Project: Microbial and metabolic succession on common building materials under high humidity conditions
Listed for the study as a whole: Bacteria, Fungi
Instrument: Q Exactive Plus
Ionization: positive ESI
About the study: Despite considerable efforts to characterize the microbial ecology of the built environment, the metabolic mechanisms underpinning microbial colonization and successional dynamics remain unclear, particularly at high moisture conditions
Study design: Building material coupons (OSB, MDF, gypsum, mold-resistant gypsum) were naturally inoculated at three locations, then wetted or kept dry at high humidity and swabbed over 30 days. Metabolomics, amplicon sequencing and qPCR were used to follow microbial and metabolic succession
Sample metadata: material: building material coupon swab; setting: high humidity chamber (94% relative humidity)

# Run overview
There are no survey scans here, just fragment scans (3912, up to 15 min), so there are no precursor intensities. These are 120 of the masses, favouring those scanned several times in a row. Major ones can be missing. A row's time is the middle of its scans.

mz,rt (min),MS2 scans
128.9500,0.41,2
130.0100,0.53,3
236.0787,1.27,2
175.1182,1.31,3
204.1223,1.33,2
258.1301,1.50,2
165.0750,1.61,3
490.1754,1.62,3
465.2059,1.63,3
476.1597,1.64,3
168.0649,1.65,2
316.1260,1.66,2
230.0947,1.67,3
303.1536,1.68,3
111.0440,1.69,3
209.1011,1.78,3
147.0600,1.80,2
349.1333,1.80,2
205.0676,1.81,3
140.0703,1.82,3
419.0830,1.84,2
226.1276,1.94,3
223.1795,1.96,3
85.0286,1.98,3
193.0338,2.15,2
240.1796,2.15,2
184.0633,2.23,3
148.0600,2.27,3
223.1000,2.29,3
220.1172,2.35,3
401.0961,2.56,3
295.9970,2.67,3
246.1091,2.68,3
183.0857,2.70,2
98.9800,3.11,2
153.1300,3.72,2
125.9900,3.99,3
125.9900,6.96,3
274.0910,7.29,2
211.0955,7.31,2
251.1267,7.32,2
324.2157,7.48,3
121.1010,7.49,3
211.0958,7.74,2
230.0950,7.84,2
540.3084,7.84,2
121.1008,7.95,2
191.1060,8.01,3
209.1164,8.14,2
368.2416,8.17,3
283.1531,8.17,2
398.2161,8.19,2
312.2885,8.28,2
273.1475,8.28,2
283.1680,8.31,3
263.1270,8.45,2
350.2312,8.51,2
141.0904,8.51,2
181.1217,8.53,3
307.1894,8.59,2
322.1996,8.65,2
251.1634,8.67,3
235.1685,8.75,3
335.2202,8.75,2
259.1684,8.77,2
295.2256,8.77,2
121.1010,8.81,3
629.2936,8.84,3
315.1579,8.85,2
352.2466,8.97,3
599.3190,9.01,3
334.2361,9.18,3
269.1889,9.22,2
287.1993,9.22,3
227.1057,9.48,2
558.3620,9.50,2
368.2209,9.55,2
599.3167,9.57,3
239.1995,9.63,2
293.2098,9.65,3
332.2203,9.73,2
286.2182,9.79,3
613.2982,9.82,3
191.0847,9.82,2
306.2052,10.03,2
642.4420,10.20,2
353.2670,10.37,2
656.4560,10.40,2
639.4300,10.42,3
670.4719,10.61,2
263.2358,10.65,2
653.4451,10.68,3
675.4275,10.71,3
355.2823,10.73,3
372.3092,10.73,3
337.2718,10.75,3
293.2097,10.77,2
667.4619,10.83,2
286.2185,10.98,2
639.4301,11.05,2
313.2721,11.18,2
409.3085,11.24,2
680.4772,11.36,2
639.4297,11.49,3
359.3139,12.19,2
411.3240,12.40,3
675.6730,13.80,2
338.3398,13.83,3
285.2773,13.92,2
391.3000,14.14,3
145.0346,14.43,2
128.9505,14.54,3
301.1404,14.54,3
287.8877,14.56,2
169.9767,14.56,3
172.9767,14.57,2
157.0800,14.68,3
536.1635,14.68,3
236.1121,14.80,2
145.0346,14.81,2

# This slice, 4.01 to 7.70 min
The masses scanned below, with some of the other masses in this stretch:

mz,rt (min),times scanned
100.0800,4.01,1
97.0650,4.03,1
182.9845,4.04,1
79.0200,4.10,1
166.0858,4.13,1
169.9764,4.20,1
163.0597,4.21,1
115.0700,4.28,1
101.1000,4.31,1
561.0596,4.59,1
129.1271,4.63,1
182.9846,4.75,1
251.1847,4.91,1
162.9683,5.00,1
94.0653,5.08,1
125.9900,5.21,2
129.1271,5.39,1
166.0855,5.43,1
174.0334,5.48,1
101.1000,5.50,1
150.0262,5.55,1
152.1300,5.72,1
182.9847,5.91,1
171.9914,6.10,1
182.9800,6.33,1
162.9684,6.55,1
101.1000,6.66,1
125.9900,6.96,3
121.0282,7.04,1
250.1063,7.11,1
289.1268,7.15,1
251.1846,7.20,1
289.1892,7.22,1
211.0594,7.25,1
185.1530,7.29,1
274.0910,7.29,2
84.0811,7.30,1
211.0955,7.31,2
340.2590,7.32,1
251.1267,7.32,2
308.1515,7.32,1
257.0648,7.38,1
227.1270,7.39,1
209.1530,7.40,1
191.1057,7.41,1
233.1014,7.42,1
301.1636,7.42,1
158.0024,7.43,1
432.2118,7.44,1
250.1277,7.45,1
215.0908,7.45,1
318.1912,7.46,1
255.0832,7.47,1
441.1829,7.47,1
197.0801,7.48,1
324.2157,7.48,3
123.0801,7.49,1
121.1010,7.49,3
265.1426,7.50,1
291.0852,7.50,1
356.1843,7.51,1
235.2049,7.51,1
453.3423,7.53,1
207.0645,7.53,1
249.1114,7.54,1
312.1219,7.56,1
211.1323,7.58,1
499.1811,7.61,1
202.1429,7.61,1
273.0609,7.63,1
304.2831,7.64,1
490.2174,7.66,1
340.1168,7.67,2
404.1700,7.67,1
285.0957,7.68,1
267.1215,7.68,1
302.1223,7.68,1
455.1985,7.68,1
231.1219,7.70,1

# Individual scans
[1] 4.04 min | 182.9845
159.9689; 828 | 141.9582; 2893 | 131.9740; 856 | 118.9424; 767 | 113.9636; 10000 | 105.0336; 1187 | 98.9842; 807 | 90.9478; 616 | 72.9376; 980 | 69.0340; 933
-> Reads as inorganic or metal-containing ion.

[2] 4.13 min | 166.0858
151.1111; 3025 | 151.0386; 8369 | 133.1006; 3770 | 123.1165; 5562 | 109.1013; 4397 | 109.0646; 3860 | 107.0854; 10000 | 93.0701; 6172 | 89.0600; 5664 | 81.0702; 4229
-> Ion formula C9H12NO2+; adduct and structure open.
Peak formulas, by exact mass: m/z 109.0646 C7H9O+; m/z 107.0854 C8H11+; m/z 93.0701 C7H9+; m/z 81.0702 C6H9+

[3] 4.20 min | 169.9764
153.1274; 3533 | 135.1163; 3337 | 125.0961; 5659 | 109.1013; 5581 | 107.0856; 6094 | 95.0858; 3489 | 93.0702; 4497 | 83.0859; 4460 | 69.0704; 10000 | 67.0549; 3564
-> Formula: undetermined. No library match.

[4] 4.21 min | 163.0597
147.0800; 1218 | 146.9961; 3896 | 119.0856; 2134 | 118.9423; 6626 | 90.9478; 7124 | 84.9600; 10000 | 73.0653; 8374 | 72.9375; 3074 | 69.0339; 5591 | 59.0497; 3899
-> Ion formula probably C6H11O5+. Much of the strong signal is not assigned to this ion.

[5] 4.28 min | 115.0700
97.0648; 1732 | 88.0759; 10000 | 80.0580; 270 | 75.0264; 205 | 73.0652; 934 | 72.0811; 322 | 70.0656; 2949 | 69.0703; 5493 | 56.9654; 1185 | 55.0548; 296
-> Formula: undetermined. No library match.

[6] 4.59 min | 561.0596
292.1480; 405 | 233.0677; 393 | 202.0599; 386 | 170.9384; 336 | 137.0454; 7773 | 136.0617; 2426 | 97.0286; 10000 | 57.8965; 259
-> Ion formula probably C15H23N4O15P2+. Class: Purine nucleotides.
Peak formulas, by exact mass: m/z 137.0454 C5H5N4O+; m/z 97.0286 C5H5O2+

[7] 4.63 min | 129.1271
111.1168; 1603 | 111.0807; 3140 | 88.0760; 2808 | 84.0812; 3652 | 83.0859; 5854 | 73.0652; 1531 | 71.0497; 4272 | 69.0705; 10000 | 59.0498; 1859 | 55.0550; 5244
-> Precursor loses H2O to 111.1168, C2H6O to 83.0859, C4H8 to 73.0652. Low-mass fragments fit 111.1168 C8H15+, 84.0812 C5H10N+, 83.0859 C6H11+, 73.0652 C4H9O+, 71.0497 C4H7O+, 69.0705 C5H9+, 59.0498 C3H7O+. Possible markers: 84.0812 (lysine or pipecolate immonium). Formula: undetermined. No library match.

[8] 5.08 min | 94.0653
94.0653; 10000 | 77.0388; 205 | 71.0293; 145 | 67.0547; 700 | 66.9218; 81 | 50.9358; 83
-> Precursor loses NH3 to 77.0388, HCN to 67.0547. Candidate ion formulas, none certain: C6H8N+ 0.66. The first would be C6H7N as [M+H]+. If C6H8N+: fragments: 77.0388 C6H5+, 67.0547 C5H7+. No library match.

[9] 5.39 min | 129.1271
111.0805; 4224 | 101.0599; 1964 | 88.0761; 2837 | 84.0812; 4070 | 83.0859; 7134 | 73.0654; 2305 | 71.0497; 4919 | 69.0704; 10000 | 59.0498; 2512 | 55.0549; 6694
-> Precursor loses C2H6O to 83.0859, C4H8 to 73.0654. Low-mass fragments fit 84.0812 C5H10N+, 83.0859 C6H11+, 73.0654 C4H9O+, 71.0497 C4H7O+, 69.0704 C5H9+, 59.0498 C3H7O+, 55.0549 C4H7+. Possible markers: 84.0812 (lysine or pipecolate immonium). Formula: undetermined. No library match.

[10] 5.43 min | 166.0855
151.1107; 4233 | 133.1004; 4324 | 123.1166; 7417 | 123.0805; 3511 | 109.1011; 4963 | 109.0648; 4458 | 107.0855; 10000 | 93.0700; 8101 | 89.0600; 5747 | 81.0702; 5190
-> Ion formula C9H12NO2+; adduct and structure open.
Peak formulas, by exact mass: m/z 123.0805 C8H11O+; m/z 109.0648 C7H9O+; m/z 107.0855 C8H11+; m/z 93.0700 C7H9+; m/z 81.0702 C6H9+

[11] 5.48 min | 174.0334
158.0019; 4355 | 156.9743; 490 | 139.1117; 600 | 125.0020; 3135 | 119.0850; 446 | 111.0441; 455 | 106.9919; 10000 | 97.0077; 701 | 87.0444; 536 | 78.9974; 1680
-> Low-mass fragments fit 87.0444 C4H7O2+. Formula: undetermined. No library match.

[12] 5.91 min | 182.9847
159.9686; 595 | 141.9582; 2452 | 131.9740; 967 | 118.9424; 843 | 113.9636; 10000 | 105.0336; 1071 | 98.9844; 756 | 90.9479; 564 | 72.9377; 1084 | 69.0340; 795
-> Reads as inorganic or metal-containing ion.

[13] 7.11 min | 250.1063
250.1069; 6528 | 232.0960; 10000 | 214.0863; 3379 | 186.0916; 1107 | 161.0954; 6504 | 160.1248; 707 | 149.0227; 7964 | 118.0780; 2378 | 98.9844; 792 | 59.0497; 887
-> Ion formula probably C13H16NO4+.
Peak formulas, by exact mass: m/z 250.1069 precursor; m/z 232.0960 C13H14NO3+; m/z 214.0863 C13H12NO2+; m/z 186.0916 C12H12NO+; m/z 161.0954 C11H13O+; m/z 149.0227 C8H5O3+; m/z 118.0780 C9H10+•; m/z 59.0497 C3H7O+

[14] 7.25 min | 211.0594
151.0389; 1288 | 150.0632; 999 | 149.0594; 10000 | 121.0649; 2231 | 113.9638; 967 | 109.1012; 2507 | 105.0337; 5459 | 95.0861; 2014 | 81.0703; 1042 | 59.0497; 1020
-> Ion C10H11O5+, likely [M+H]+ of C10H10O5; structure open.
Peak formulas, by exact mass: m/z 151.0389 C8H7O3+; m/z 149.0594 C9H9O2+; m/z 121.0649 C8H9O+; m/z 105.0337 C7H5O+; m/z 95.0861 C7H11+; m/z 81.0703 C6H9+; m/z 59.0497 C3H7O+

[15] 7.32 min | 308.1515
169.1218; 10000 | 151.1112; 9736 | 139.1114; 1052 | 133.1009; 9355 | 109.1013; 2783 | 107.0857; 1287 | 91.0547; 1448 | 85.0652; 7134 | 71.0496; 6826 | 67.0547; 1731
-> Ion formula C13H26NO5S+; adduct and structure open. Class: Carboxylic acids and derivatives.
Peak formulas, by exact mass: m/z 169.1218 C10H17O2+; m/z 151.1112 C10H15O+; m/z 139.1114 C9H15O+; m/z 133.1009 C10H13+; m/z 109.1013 C8H13+; m/z 107.0857 C8H11+; m/z 91.0547 C7H7+; m/z 85.0652 C5H9O+; m/z 71.0496 C4H7O+; m/z 67.0547 C5H7+

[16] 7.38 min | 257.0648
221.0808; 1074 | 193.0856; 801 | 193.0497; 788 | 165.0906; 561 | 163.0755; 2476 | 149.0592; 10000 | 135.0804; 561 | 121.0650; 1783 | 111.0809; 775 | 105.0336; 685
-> Ion formula probably C11H13O7+.
Peak formulas, by exact mass: m/z 193.0497 C10H9O4+; m/z 149.0592 C9H9O2+; m/z 135.0804 C9H11O+; m/z 121.0650 C8H9O+; m/z 111.0809 C7H11O+; m/z 105.0336 C7H5O+

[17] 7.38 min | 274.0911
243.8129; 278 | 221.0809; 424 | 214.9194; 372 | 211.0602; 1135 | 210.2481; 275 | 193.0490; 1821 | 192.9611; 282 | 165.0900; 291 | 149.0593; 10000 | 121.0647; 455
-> Ion C11H16NO7+, likely [M+NH4]+ of C11H12O7; structure open.
Peak formulas, by exact mass: m/z 211.0602 C10H11O5+; m/z 193.0490 C10H9O4+; m/z 149.0593 C9H9O2+; m/z 121.0647 C8H9O+

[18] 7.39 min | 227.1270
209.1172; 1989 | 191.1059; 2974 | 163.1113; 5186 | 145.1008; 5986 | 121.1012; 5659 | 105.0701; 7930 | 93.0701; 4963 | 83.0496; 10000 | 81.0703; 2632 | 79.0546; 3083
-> Ion formula C12H19O4+; adduct and structure open.
Peak formulas, by exact mass: m/z 209.1172 C12H17O3+; m/z 191.1059 C12H15O2+; m/z 163.1113 C11H15O+; m/z 145.1008 C11H13+; m/z 121.1012 C9H13+; m/z 105.0701 C8H9+; m/z 93.0701 C7H9+; m/z 83.0496 C5H7O+; m/z 81.0703 C6H9+; m/z 79.0546 C6H7+

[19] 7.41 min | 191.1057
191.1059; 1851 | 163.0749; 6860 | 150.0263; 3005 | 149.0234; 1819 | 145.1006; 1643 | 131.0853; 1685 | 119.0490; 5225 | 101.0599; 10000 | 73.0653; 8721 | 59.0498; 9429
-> Ion formula C12H15O2+; adduct and structure open.
Peak formulas, by exact mass: m/z 191.1059 precursor; m/z 163.0749 C10H11O2+; m/z 145.1006 C11H13+; m/z 131.0853 C10H11+; m/z 119.0490 C8H7O+; m/z 101.0599 C5H9O2+; m/z 73.0653 C4H9O+; m/z 59.0498 C3H7O+

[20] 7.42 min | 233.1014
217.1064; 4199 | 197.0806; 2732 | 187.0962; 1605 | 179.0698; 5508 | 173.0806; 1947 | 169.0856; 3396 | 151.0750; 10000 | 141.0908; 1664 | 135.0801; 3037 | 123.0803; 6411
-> Ion C10H17O6+, likely [M+H]+ of C10H16O6; structure open.
Peak formulas, by exact mass: m/z 197.0806 C10H13O4+; m/z 187.0962 C9H15O4+; m/z 179.0698 C10H11O3+; m/z 173.0806 C8H13O4+; m/z 169.0856 C9H13O3+; m/z 151.0750 C9H11O2+; m/z 141.0908 C8H13O2+; m/z 135.0801 C9H11O+; m/z 123.0803 C8H11O+

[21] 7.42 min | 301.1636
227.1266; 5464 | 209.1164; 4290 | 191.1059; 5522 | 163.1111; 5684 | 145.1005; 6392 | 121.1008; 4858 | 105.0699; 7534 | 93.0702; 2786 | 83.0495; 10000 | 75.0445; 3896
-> Ion formula C15H25O6+; adduct and structure open.
Peak formulas, by exact mass: m/z 227.1266 C12H19O4+; m/z 209.1164 C12H17O3+; m/z 191.1059 C12H15O2+; m/z 163.1111 C11H15O+; m/z 145.1005 C11H13+; m/z 121.1008 C9H13+; m/z 105.0699 C8H9+; m/z 93.0702 C7H9+; m/z 83.0495 C5H7O+; m/z 75.0445 C3H7O2+

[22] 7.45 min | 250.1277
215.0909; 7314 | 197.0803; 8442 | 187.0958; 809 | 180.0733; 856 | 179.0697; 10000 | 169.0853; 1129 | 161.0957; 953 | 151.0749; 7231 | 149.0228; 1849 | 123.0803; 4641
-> Appears at about the same time as scan 20, and the two masses fit one molecule, C10H16O6, as [M+H]+ there and [M+NH4]+ here. The ion is then C10H20NO6+.
Peak formulas, by exact mass: m/z 215.0909 C10H15O5+; m/z 197.0803 C10H13O4+; m/z 187.0958 C9H15O4+; m/z 179.0697 C10H11O3+; m/z 169.0853 C9H13O3+; m/z 151.0749 C9H11O2+; m/z 123.0803 C8H11O+

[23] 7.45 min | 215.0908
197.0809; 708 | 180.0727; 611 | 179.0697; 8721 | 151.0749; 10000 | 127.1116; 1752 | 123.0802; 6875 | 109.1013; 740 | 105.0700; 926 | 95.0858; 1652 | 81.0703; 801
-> Elutes with scan 20, and together they fit one molecule, C10H16O6, as [M+H]+ there and [M+H-H2O]+ here. The ion is then C10H15O5+.
Peak formulas, by exact mass: m/z 197.0809 C10H13O4+; m/z 179.0697 C10H11O3+; m/z 151.0749 C9H11O2+; m/z 127.1116 C8H15O+; m/z 123.0802 C8H11O+; m/z 109.1013 C8H13+; m/z 105.0700 C8H9+; m/z 95.0858 C7H11+; m/z 81.0703 C6H9+

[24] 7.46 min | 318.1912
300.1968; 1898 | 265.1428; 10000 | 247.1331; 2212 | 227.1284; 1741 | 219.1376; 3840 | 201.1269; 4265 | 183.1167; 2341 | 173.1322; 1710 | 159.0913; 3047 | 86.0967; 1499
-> Precursor loses C3H9NO2 to 227.1284. Low-mass fragments fit 159.0913 C10H11N2+, 86.0967 C5H12N+. Possible markers: 159.0913 (tryptophan immonium). Candidate ion formulas, none certain: C15H28NO6+ 0.24. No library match.

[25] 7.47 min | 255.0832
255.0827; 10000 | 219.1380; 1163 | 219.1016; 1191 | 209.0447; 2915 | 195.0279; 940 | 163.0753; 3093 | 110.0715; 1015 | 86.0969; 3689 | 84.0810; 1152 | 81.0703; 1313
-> Appears at about the same time as scan 20, and the two masses fit one molecule, C10H16O6, as [M+H]+ there and [M+Na]+ here. Going by this scan only: Low-mass fragments fit 81.0703 C6H9+. Formula: undetermined. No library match.

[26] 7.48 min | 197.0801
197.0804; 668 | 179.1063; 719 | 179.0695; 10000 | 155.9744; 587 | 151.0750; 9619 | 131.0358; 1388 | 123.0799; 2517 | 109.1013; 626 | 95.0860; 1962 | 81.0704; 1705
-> Appears at about the same time as scan 20, and the two masses fit one molecule, C10H16O6, as [M+H]+ there and [M+H-2H2O]+ here. The ion is then C10H13O4+.
Peak formulas, by exact mass: m/z 197.0804 precursor; m/z 179.0695 C10H11O3+; m/z 151.0750 C9H11O2+; m/z 123.0799 C8H11O+; m/z 109.1013 C8H13+; m/z 95.0860 C7H11+; m/z 81.0704 C6H9+

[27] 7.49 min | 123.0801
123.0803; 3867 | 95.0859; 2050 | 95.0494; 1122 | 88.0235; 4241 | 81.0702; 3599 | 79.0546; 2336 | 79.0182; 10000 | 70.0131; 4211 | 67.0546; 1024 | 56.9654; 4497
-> Ion C8H11O+, likely [M+H]+ of C8H10O; structure open.
Peak formulas, by exact mass: m/z 123.0803 precursor; m/z 95.0859 C7H11+; m/z 95.0494 C6H7O+; m/z 81.0702 C6H9+; m/z 79.0546 C6H7+; m/z 79.0182 C5H3O+; m/z 67.0546 C5H7+

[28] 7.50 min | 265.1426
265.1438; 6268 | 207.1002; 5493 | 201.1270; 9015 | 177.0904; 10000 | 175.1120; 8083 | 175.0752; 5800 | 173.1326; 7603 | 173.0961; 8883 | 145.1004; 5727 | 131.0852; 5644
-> Ion C15H21O4+, likely [M+H]+ of C15H20O4; structure open. Class: Prenol lipids.
Peak formulas, by exact mass: m/z 265.1438 precursor; m/z 201.1270 C14H17O+; m/z 177.0904 C11H13O2+; m/z 175.1120 C12H15O+; m/z 175.0752 C11H11O2+; m/z 173.1326 C13H17+; m/z 173.0961 C12H13O+; m/z 145.1004 C11H13+; m/z 131.0852 C10H11+
Ranked candidates for C15H20O4 [M+H]+: judaicin (eudesmane naphthofuran), CC1C(=O)OC2C1CCC1(C)C(=O)C=CC(C)(O)C21: 0.27; other: 0.73

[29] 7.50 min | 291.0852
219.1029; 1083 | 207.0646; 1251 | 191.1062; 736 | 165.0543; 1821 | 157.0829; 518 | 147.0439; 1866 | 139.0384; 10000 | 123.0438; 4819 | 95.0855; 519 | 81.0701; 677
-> [M+H]+ of C15H14O6. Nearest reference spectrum epicatechin, Oc1cc(O)c2c(c1)OC(c1ccc(O)c(O)c1)C(O)C2; the fit is partial, so an isomer is as likely. Alternative with the same formula: 3`,4,4`,5,7-Pentahydroxyflavan (Oc1cc(O)c2c(c1)OC(c1ccc(O)c(O)c1)CC2O). Belongs to Phenylpropanoids and polyketides / Flavonoids.
Peak formulas, by exact mass: m/z 207.0646 C11H11O4+; m/z 165.0543 C9H9O3+; m/z 147.0439 C9H7O2+; m/z 139.0384 C7H7O3+; m/z 123.0438 C7H7O2+

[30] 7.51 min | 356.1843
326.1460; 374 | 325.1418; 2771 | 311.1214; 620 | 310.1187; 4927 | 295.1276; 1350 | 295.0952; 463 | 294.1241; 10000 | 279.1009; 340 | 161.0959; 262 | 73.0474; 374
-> Glaucine, C21H25NO4, [M+H]+, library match (level 2). SMILES c12cc(OC)c(OC)cc1CC1c3c(cc(OC)c(OC)c3-2)CCN1C. Class: Alkaloids and derivatives / Aporphines.
Peak formulas, by exact mass: m/z 325.1418 C20H21O4+; m/z 310.1187 C19H18O4+•; m/z 294.1241 C19H18O3+•; m/z 279.1009 C18H15O3+

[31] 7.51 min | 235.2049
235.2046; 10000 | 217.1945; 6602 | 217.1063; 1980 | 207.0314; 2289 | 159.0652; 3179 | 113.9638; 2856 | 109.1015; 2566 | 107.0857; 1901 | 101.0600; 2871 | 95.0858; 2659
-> Ion formula probably C16H27O+.
Peak formulas, by exact mass: m/z 235.2046 precursor; m/z 217.1945 C16H25+; m/z 109.1015 C8H13+; m/z 107.0857 C8H11+; m/z 95.0858 C7H11+

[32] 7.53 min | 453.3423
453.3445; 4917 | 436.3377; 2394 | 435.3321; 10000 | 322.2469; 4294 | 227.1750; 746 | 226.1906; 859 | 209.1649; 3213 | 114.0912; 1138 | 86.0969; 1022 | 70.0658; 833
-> Ion formula C24H45N4O4+; adduct and structure open.
Peak formulas, by exact mass: m/z 453.3445 precursor; m/z 435.3321 C24H43N4O3+; m/z 227.1750 C12H23N2O2+; m/z 226.1906 C12H24N3O+; m/z 209.1649 C12H21N2O+; m/z 114.0912 C6H12NO+; m/z 86.0969 C5H12N+; m/z 70.0658 C4H8N+

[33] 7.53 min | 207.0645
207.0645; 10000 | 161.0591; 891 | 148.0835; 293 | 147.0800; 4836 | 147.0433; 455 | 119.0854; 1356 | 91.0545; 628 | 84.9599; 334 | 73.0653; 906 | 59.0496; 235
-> Ion formula C11H11O4+; adduct and structure open.
Peak formulas, by exact mass: m/z 207.0645 precursor; m/z 161.0591 C10H9O2+; m/z 147.0433 C9H7O2+; m/z 119.0854 C9H11+; m/z 91.0545 C7H7+; m/z 59.0496 C3H7O+

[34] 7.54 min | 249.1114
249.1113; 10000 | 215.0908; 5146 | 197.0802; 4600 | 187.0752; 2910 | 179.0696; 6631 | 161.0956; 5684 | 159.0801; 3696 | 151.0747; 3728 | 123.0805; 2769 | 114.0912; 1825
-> Ion formula C14H17O4+; adduct and structure open.
Peak formulas, by exact mass: m/z 249.1113 precursor; m/z 197.0802 C10H13O4+; m/z 187.0752 C12H11O2+; m/z 179.0696 C10H11O3+; m/z 161.0956 C11H13O+; m/z 159.0801 C11H11O+; m/z 151.0747 C9H11O2+; m/z 123.0805 C8H11O+

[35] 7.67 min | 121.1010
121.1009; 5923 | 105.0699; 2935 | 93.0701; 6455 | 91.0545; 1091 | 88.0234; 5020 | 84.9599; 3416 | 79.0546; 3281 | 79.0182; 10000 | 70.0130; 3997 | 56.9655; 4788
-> Ion formula C9H13+; adduct and structure open. This scan alone may not settle the call. Much of the strong signal is not assigned to this ion.

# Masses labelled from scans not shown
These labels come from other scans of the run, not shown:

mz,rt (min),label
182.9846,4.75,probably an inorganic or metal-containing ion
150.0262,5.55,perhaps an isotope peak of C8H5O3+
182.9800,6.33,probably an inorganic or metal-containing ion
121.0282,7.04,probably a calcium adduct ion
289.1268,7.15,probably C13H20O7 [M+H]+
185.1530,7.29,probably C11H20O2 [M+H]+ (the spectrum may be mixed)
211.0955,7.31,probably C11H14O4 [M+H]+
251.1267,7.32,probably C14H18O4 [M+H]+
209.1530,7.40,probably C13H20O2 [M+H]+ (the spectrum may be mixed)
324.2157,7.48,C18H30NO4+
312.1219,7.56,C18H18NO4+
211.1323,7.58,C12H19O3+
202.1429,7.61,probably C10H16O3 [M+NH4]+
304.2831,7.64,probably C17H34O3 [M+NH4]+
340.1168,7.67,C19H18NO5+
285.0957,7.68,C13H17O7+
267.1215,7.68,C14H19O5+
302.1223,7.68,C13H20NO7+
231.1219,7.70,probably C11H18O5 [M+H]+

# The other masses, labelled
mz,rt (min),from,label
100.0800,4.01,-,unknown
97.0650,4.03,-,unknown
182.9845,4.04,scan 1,probably an inorganic or metal-containing ion
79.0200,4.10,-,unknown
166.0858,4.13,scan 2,C9H12NO2+
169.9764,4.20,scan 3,unknown
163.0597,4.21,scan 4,tentatively C6H11O5+ (the spectrum may be mixed)
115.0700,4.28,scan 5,unknown
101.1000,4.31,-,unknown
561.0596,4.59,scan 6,tentatively C15H23N4O15P2+
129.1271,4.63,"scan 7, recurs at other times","unknown (perhaps background, or a peak's tail)"
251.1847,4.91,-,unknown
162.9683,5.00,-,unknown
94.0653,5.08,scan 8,unknown
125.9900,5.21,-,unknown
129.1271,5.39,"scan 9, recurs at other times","unknown (perhaps background, or a peak's tail)"
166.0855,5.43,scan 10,C9H12NO2+
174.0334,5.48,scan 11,unknown
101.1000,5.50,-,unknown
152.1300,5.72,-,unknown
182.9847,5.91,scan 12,probably an inorganic or metal-containing ion
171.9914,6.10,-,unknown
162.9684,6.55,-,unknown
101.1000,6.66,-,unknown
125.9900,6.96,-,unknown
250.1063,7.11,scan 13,tentatively C13H16NO4+
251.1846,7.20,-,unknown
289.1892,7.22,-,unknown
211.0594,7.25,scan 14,probably C10H10O5 [M+H]+
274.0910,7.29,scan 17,probably C11H12O7 [M+NH4]+
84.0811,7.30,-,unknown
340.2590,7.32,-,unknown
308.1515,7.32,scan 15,C13H26NO5S+
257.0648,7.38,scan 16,tentatively C11H13O7+
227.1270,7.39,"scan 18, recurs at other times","C12H19O4+ (perhaps background, or a peak's tail)"
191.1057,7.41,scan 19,C12H15O2+
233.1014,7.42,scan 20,probably C10H16O6 [M+H]+
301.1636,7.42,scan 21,C15H25O6+
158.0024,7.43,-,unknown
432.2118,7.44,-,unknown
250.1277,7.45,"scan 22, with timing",probably [M+NH4]+ of the molecule that gives 233.1014 (C10H16O6)
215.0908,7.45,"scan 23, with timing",probably [M+H-H2O]+ of the molecule that gives 233.1014 (C10H16O6)
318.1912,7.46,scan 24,unknown
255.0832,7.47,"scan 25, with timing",probably [M+Na]+ of the molecule that gives 233.1014 (C10H16O6)
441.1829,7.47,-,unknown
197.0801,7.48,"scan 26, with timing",probably [M+H-2H2O]+ of the molecule that gives 233.1014 (C10H16O6)
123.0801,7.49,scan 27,probably C8H10O [M+H]+
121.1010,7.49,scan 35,probably C9H13+ (the spectrum may be mixed)
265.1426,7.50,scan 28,probably C15H20O4 [M+H]+
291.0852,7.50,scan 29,"tentatively epicatechin or an isomer, C15H14O6 [M+H]+"
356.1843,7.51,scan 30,"putatively Glaucine, C21H25NO4 [M+H]+"
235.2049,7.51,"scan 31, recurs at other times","tentatively C16H27O+ (perhaps background, or a peak's tail)"
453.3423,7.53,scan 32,C24H45N4O4+
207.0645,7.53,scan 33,C11H11O4+
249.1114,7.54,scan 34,C14H17O4+
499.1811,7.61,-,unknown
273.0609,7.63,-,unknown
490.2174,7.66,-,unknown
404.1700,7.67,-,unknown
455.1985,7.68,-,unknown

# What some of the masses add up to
- At 7.42 min, 5 masses probably come from one molecule, C10H16O6: 233.1014 [M+H]+, 255.0832 [M+Na]+, 250.1277 [M+NH4]+, 215.0908 [M+H-H2O]+ and 197.0801 [M+H-2H2O]+.